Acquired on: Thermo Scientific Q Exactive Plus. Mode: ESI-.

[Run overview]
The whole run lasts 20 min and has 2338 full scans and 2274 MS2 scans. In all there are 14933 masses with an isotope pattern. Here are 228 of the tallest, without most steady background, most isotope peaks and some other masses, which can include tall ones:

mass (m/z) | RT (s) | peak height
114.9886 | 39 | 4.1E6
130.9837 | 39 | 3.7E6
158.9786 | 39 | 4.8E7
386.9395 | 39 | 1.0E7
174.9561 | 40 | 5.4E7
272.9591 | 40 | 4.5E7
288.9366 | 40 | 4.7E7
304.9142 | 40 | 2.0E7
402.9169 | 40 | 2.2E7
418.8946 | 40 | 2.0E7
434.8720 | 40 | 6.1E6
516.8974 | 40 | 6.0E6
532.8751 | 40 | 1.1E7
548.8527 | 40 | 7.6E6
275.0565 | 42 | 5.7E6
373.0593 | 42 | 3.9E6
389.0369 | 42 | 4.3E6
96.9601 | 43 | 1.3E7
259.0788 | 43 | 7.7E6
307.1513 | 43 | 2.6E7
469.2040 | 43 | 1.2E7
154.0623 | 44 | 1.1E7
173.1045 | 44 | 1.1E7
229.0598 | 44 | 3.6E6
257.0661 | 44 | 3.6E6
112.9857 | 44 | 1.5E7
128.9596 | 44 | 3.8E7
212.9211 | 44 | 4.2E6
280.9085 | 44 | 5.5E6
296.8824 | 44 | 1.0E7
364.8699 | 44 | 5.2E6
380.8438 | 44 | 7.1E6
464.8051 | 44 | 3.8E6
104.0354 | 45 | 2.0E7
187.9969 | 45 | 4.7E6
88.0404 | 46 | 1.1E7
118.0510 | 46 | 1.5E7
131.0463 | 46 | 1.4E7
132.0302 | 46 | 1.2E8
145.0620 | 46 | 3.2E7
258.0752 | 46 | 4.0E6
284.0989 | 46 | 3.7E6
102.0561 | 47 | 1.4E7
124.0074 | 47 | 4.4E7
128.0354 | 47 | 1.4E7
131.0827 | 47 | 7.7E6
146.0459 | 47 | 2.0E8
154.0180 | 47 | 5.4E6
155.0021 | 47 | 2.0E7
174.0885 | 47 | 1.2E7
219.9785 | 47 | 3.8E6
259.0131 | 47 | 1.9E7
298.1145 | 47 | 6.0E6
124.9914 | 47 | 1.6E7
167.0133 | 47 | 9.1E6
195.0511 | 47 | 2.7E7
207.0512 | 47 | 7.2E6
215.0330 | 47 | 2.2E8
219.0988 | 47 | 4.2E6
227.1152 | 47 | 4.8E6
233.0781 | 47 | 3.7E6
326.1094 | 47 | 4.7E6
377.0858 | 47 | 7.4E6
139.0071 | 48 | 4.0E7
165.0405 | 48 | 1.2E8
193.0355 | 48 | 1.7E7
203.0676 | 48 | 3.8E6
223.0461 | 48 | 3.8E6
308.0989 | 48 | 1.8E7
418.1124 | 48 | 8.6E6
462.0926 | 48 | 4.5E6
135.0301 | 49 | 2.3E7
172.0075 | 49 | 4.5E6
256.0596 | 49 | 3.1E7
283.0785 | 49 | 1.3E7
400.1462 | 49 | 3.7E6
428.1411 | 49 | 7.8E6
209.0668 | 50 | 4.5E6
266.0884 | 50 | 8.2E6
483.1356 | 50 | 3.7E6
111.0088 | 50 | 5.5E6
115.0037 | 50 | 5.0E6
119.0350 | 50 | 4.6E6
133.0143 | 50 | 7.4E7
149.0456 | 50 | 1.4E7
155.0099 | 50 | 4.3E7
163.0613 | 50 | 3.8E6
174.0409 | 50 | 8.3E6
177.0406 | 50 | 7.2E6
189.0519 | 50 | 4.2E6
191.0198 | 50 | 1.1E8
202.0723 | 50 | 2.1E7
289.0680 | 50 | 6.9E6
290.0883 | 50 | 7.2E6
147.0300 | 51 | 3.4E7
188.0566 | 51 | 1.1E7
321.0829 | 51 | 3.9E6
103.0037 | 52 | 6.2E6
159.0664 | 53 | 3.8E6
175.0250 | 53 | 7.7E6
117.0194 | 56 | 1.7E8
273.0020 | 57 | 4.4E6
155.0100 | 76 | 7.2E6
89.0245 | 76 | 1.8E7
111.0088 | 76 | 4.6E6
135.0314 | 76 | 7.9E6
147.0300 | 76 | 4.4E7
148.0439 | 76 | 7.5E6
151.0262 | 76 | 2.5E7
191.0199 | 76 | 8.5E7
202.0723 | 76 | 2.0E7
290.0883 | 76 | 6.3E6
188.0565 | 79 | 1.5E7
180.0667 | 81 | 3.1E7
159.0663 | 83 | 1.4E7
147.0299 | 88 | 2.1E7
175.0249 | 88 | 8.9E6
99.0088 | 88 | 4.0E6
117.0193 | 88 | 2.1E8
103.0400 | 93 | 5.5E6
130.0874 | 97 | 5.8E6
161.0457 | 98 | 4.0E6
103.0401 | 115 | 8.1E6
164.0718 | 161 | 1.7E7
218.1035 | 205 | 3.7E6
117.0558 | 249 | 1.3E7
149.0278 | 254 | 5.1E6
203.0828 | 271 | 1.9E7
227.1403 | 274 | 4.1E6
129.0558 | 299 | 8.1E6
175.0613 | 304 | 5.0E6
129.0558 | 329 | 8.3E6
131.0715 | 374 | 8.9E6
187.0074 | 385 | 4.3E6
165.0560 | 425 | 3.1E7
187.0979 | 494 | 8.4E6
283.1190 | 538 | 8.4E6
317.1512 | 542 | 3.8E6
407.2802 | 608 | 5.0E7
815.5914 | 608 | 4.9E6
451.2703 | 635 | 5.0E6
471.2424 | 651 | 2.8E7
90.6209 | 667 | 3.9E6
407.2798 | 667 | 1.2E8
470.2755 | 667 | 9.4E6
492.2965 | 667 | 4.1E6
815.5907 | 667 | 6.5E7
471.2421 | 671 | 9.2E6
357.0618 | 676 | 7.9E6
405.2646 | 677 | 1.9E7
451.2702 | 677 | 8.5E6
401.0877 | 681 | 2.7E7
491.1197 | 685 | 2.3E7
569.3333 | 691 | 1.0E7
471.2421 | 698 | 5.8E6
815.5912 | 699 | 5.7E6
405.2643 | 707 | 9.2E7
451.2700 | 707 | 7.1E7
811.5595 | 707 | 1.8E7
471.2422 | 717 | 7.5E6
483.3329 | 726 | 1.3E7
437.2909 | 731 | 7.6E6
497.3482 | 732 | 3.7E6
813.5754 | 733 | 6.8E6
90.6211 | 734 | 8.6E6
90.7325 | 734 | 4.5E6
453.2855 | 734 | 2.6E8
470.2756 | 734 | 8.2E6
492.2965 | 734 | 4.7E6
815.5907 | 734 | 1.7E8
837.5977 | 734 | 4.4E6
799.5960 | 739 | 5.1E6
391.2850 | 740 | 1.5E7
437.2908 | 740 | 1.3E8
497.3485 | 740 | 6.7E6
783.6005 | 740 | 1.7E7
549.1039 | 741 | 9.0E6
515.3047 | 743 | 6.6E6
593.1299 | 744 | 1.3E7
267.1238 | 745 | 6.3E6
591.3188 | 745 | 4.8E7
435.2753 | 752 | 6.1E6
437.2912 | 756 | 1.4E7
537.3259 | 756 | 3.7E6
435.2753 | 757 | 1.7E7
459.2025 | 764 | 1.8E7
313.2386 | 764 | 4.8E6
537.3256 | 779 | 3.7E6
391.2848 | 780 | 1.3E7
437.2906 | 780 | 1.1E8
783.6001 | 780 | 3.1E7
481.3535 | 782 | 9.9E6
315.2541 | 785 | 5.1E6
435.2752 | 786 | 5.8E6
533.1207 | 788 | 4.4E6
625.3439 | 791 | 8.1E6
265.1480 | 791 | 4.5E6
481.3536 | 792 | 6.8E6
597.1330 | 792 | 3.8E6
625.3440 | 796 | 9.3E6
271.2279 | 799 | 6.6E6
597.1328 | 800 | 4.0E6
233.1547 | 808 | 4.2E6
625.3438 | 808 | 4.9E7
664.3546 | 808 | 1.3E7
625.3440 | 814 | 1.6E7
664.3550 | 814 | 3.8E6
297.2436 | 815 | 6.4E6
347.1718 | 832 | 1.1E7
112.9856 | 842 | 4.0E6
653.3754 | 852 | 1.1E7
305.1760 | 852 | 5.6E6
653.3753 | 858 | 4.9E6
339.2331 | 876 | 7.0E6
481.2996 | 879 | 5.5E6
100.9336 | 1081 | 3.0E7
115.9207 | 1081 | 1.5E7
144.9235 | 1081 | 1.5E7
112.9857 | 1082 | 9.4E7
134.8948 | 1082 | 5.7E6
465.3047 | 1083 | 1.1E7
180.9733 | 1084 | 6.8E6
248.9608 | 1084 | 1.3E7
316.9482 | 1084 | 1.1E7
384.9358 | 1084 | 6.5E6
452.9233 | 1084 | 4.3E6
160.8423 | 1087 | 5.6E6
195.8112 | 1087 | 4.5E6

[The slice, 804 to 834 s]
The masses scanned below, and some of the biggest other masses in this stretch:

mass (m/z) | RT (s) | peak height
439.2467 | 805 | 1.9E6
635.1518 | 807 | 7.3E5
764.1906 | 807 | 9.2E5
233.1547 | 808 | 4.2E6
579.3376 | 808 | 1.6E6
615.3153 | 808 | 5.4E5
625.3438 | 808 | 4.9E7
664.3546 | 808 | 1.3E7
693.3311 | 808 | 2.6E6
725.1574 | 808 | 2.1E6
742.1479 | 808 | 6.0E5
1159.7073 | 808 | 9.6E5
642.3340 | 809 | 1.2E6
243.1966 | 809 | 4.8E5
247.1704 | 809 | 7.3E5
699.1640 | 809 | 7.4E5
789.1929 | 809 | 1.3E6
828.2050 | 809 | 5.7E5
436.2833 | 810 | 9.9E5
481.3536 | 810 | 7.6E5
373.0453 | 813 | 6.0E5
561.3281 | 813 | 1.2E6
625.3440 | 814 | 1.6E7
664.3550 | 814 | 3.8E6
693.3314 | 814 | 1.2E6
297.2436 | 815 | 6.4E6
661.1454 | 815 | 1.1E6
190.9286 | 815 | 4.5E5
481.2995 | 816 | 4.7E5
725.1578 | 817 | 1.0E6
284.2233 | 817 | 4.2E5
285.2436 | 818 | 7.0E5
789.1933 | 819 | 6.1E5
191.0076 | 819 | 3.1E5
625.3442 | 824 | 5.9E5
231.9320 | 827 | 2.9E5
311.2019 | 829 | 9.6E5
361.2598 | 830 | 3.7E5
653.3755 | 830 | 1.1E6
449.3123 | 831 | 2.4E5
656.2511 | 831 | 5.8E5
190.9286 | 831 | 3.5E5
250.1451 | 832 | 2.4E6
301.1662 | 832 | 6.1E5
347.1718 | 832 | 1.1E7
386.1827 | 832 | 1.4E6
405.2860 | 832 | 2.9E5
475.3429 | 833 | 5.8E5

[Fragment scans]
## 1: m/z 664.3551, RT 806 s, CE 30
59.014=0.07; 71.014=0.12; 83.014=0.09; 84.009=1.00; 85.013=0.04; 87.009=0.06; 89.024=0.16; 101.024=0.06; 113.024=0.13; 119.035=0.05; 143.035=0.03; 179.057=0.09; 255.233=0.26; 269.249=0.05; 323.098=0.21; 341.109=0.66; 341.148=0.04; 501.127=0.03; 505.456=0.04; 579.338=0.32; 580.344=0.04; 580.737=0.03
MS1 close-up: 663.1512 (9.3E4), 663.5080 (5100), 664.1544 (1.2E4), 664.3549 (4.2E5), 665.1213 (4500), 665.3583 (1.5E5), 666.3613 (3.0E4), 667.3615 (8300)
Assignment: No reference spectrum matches. No confident formula.

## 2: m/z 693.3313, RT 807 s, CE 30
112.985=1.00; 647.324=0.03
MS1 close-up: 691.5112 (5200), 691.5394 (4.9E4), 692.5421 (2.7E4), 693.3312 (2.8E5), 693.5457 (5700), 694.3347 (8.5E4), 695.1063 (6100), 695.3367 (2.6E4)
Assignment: Ion C30H52F3O14-, likely [M+CF3COO]- of C28H52O12; structure open. This ion alone may not settle the call. Estimated probability 0.92.

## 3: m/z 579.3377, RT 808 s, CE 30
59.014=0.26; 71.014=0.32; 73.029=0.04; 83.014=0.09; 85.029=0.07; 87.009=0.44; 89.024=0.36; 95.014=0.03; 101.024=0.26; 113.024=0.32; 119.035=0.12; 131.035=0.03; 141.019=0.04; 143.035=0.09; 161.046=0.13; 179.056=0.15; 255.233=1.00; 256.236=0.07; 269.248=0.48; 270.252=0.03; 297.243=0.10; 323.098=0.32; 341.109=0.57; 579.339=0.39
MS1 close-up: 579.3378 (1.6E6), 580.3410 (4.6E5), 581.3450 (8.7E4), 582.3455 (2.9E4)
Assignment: Appears at about the same time as scan 2, and together they fit one molecule, C28H52O12, as [M+CF3COO]- there and [M-H]- here. So this ion is probably C28H51O12-.

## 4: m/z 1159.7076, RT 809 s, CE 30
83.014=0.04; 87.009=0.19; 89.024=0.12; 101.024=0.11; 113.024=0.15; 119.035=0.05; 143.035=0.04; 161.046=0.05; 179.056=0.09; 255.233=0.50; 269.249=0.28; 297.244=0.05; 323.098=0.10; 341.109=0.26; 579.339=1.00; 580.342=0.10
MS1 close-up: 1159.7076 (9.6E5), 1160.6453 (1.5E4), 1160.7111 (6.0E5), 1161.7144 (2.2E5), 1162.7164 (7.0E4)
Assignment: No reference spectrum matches. No confident formula.

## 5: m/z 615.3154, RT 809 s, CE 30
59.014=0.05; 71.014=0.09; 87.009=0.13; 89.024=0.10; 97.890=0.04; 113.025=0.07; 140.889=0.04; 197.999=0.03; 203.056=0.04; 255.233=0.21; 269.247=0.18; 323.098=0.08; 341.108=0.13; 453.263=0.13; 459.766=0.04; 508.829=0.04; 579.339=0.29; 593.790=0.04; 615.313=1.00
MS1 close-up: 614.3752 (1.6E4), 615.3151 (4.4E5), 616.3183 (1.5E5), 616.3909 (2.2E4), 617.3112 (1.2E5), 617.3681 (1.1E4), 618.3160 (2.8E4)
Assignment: Comes out with scan 2, and the two masses fit one molecule, C28H52O12, as [M+CF3COO]- there and [M+Cl]- here. That would make the ion C28H52ClO12-.

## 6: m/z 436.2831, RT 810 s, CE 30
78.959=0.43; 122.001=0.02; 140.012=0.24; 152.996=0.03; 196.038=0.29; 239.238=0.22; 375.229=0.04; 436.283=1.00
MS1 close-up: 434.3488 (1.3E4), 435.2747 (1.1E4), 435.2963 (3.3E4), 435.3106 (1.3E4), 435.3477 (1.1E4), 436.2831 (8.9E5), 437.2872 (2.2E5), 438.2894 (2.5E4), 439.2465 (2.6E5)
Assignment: Composition C21H43NO6P-; not identified further. Estimated probability 1.00. Likely class: Glycerophospholipids.

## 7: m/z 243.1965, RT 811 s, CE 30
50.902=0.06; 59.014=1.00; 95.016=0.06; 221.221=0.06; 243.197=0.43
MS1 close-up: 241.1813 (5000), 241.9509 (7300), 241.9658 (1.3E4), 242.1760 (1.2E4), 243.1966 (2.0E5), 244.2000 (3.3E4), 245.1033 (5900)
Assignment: Ion C14H27O3-, likely [M-H]- of C14H28O3; structure open. Estimated probability 0.98.
Structure candidates for C14H28O3 [M-H]-, most likely first:
- 0.41 hydroxytetradecanoate, CCCCCCCCCCCC(O)CC(=O)O
- 0.59 none of these

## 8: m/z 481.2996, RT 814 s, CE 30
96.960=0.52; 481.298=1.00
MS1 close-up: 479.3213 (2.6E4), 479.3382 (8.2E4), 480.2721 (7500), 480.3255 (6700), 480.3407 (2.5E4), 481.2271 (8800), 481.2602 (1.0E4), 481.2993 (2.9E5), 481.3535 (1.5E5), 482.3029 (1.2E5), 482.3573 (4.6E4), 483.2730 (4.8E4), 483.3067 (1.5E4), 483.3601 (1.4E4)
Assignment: Ion C27H45O5S-, likely [M-H]- of C27H46O5S; structure open. Estimated probability 0.96. Likely class: Steroids and steroid derivatives.
Structure candidates for C27H46O5S [M-H]-, most likely first:
- 0.44 larsucosterol, CC(CCCC(C)(C)O)C1CCC2C3CC=C4CC(OS(=O)(=O)O)CCC4(C)C3CCC12C
- 0.08 hydroxycholesterol 3-sulfate, CC(C)C(O)CCC(C)C1CCC2C3CC=C4CC(OS(=O)(=O)O)CCC4(C)C3CCC12C
- 0.07 hydroxycholesterol 24-sulfate, CC(C)C(CCC(C)C1CCC2C3CC=C4CC(O)CCC4(C)C3CCC12C)OS(=O)(=O)O
- 0.04 26-hydroxycholesterol 3-sulfate, CC(CO)CCCC(C)C1CCC2C3CC=C4CC(OS(=O)(=O)O)CCC4(C)C3CCC12C
- 0.04 CC(C)CCCC(C)C1CCC2C3CC4OC45CC(OS(=O)(=O)O)CCC5(C)C3CCC12C
- 0.33 none of these

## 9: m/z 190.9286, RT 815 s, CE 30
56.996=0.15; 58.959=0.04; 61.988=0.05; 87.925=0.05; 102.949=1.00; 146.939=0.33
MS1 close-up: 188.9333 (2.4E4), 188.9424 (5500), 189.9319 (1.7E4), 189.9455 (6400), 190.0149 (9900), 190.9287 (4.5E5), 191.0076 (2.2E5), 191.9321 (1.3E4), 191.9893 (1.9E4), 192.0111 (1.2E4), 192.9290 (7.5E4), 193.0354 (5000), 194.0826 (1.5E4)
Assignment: Reads as inorganic or metal-containing ion. Estimated probability 0.80.

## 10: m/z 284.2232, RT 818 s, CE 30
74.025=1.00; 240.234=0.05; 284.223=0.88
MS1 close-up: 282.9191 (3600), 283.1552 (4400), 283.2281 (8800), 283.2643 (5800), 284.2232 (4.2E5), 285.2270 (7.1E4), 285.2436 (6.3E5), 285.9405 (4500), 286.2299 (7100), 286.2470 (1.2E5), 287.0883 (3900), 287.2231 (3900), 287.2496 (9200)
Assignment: [M-H]- of C16H31NO3: Gly-C14:0, CCCCCCCCCCCCCC(=O)NCC(=O)O, or an isomer much like it. Estimated probability 0.97. Likely class: Carboxylic acids and derivatives.

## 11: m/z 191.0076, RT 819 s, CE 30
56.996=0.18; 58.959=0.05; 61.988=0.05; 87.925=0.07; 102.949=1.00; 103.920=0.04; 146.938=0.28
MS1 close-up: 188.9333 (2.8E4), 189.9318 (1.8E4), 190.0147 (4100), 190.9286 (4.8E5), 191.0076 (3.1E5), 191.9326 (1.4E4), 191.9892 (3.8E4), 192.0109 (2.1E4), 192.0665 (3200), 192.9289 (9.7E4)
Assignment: Composition C6H4N2NaO4-; not identified further. This ion alone may not settle the call. Much of the strong signal is not assigned to this ion. The spectrum may be mixed.

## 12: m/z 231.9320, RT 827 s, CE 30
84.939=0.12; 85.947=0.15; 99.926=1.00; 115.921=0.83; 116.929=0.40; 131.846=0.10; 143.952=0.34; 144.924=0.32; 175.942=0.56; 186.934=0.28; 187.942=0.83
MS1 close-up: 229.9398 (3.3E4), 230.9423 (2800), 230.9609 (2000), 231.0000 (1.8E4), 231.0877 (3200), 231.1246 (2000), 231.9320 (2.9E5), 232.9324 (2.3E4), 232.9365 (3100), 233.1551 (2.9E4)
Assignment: Reads as inorganic or metal-containing ion. Estimated probability 0.80.

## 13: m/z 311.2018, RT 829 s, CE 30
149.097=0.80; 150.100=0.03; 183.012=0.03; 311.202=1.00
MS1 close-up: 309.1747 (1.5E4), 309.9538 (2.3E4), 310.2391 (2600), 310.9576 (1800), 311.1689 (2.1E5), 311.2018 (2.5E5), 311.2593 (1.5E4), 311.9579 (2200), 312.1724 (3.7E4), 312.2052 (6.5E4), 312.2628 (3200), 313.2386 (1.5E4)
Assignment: Ion C21H27O2-, likely [M-H]- of C21H28O2; structure open. Estimated probability 1.00. Likely class: Benzene and substituted derivatives.
Structure candidates for C21H28O2 [M-H]-, most likely first:
- 0.13 4-tert-butyl-2-[(5-tert-butyl-2-hydroxyphenyl)methyl]phenol, CC(C)(C)c1ccc(O)c(Cc2cc(C(C)(C)C)ccc2O)c1
- 0.09 Cc1ccc(C(C)C)c(O)c1Cc1c(C)ccc(C(C)C)c1O
- 0.05 2-tert-butyl-6-[(3-tert-butyl-2-hydroxyphenyl)methyl]phenol, CC(C)(C)c1cccc(Cc2cccc(C(C)(C)C)c2O)c1O
- 0.04 4-butan-2-yl-2-[(5-butan-2-yl-2-hydroxyphenyl)methyl]phenol, CCC(C)c1ccc(O)c(Cc2cc(C(C)CC)ccc2O)c1
- 0.03 Cc1cc(Cc2cc(C)c(C(C)C)cc2O)c(O)cc1C(C)C
- 0.66 none of these

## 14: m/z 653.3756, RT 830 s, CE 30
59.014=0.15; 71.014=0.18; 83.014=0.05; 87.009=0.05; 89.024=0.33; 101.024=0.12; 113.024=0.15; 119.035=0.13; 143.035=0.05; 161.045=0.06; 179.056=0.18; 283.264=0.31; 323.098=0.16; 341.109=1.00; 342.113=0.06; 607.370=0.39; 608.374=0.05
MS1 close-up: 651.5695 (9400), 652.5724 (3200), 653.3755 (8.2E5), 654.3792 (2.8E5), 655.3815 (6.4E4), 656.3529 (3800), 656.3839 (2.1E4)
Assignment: Composition C31H57O14-; not identified further. Estimated probability 1.00.

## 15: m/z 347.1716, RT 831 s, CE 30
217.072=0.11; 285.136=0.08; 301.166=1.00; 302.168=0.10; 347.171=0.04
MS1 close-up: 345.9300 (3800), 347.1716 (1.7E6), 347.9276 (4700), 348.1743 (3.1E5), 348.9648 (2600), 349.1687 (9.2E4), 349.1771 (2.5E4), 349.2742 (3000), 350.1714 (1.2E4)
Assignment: The ion is best explained as C16H27O8-.

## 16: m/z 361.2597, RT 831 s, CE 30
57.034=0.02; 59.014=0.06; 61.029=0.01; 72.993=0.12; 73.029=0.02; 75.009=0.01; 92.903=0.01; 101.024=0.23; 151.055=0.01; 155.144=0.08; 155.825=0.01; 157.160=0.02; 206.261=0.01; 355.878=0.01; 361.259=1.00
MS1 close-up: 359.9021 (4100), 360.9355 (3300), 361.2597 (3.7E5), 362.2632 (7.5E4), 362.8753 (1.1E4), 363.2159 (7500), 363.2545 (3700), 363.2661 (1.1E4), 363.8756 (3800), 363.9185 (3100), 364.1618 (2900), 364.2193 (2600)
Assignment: Ion C19H37O6-, likely [M-H]- of C19H38O6; structure open. Estimated probability 0.99. Likely class: Carboxylic acids and derivatives.
Structure candidates for C19H38O6 [M-H]-, most likely first:
- 0.15 2-[2-[2-(2-undecoxyethoxy)ethoxy]ethoxy]acetic acid, CCCCCCCCCCCOCCOCCOCCOCC(=O)O
- 0.14 CCCCCCCCCCOCCCOCCOCCOCC(=O)O (in silico)
- 0.71 none of these

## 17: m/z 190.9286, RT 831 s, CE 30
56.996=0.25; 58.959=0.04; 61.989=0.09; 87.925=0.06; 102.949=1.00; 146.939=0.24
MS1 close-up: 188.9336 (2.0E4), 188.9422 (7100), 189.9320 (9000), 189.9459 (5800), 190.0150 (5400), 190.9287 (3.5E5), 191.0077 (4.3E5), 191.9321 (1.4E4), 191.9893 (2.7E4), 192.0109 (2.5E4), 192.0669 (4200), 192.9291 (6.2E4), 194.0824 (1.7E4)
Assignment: Reads as inorganic or metal-containing ion. Estimated probability 0.80. The spectrum may be mixed.

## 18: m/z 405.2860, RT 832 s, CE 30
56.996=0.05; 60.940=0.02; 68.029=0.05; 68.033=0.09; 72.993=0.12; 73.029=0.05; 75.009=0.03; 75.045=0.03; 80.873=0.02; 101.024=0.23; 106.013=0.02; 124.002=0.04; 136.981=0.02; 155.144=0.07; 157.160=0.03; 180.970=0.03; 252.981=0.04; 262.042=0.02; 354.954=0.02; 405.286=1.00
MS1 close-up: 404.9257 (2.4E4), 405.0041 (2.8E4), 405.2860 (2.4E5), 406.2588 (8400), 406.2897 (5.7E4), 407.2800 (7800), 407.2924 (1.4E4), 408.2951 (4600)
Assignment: Ion C21H41O7-, likely [M-H]- of C21H42O7; structure open. Estimated probability 0.95. Likely class: Carboxylic acids and derivatives.
Structure candidates for C21H42O7 [M-H]-, most likely first:
- 0.25 CCCCCCCCCCCOCCOCCOCCOCCOCC(=O)O
- 0.13 CCCCCCCCCCOCCCOCCOCCOCCOCC(=O)O (in silico)
- 0.62 none of these

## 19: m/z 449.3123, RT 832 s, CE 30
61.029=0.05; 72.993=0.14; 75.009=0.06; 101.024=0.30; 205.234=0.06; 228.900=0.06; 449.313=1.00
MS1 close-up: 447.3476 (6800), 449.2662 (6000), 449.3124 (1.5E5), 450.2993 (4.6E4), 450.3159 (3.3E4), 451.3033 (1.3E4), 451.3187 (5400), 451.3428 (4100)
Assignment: The ion is best explained as C23H45O8-.

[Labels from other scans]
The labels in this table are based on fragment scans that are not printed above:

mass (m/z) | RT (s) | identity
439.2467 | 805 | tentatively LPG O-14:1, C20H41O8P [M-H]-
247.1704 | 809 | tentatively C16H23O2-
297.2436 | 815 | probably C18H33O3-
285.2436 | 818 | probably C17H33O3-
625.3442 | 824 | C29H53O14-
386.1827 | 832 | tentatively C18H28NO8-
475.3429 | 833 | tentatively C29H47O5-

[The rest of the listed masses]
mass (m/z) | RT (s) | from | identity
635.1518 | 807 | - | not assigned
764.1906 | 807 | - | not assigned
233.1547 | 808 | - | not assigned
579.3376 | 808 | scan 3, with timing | probably [M-H]- of the molecule that gives 693.3311 (C28H52O12)
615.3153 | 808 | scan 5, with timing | probably [M+Cl]- of the molecule that gives 693.3311 (C28H52O12)
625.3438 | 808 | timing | probably [M+HCOO]- of the molecule that gives 693.3311 (C28H52O12)
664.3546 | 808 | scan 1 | not assigned
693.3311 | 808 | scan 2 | probably C28H52O12 [M+CF3COO]-
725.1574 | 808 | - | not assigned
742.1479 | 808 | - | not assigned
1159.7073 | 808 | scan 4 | not assigned
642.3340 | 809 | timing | probably [M+NO3]- of the molecule that gives 693.3311 (C28H52O12)
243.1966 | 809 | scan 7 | probably C14H28O3 [M-H]-
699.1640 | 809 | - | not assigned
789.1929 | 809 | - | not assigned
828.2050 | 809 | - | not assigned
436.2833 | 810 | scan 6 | C21H43NO6P-
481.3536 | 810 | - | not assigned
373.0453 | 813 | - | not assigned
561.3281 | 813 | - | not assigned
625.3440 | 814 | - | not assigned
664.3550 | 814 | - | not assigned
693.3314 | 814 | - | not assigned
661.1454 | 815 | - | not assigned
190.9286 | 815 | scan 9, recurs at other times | probably an inorganic or metal-containing ion (perhaps background, or a peak's tail)
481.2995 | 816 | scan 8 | probably C27H46O5S [M-H]-
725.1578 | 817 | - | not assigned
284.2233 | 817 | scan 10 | Gly-C14:0 or an isomer, C16H31NO3 [M-H]-
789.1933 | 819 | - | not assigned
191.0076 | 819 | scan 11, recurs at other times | probably C6H4N2NaO4- (the spectrum may be mixed) (perhaps background, or a peak's tail)
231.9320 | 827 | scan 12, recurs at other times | probably an inorganic or metal-containing ion (perhaps background, or a peak's tail)
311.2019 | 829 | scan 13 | probably C21H28O2 [M-H]-
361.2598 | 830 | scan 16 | probably C19H38O6 [M-H]-
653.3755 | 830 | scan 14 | C31H57O14-
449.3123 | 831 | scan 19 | C23H45O8-
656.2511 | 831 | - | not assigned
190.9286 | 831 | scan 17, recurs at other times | probably an inorganic or metal-containing ion (perhaps background, or a peak's tail)
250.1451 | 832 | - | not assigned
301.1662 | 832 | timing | probably an in-source fragment of the molecule that gives 347.1718 (C16H27O8-)
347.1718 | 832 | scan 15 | C16H27O8-
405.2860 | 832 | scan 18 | probably C21H42O7 [M-H]-

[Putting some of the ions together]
- At 808 s, 5 masses probably come from one molecule, C28H52O12: 693.3311 [M+CF3COO]-, 579.3376 [M-H]-, 625.3438 [M+HCOO]-, 615.3153 [M+Cl]- and 642.3340 [M+NO3]-.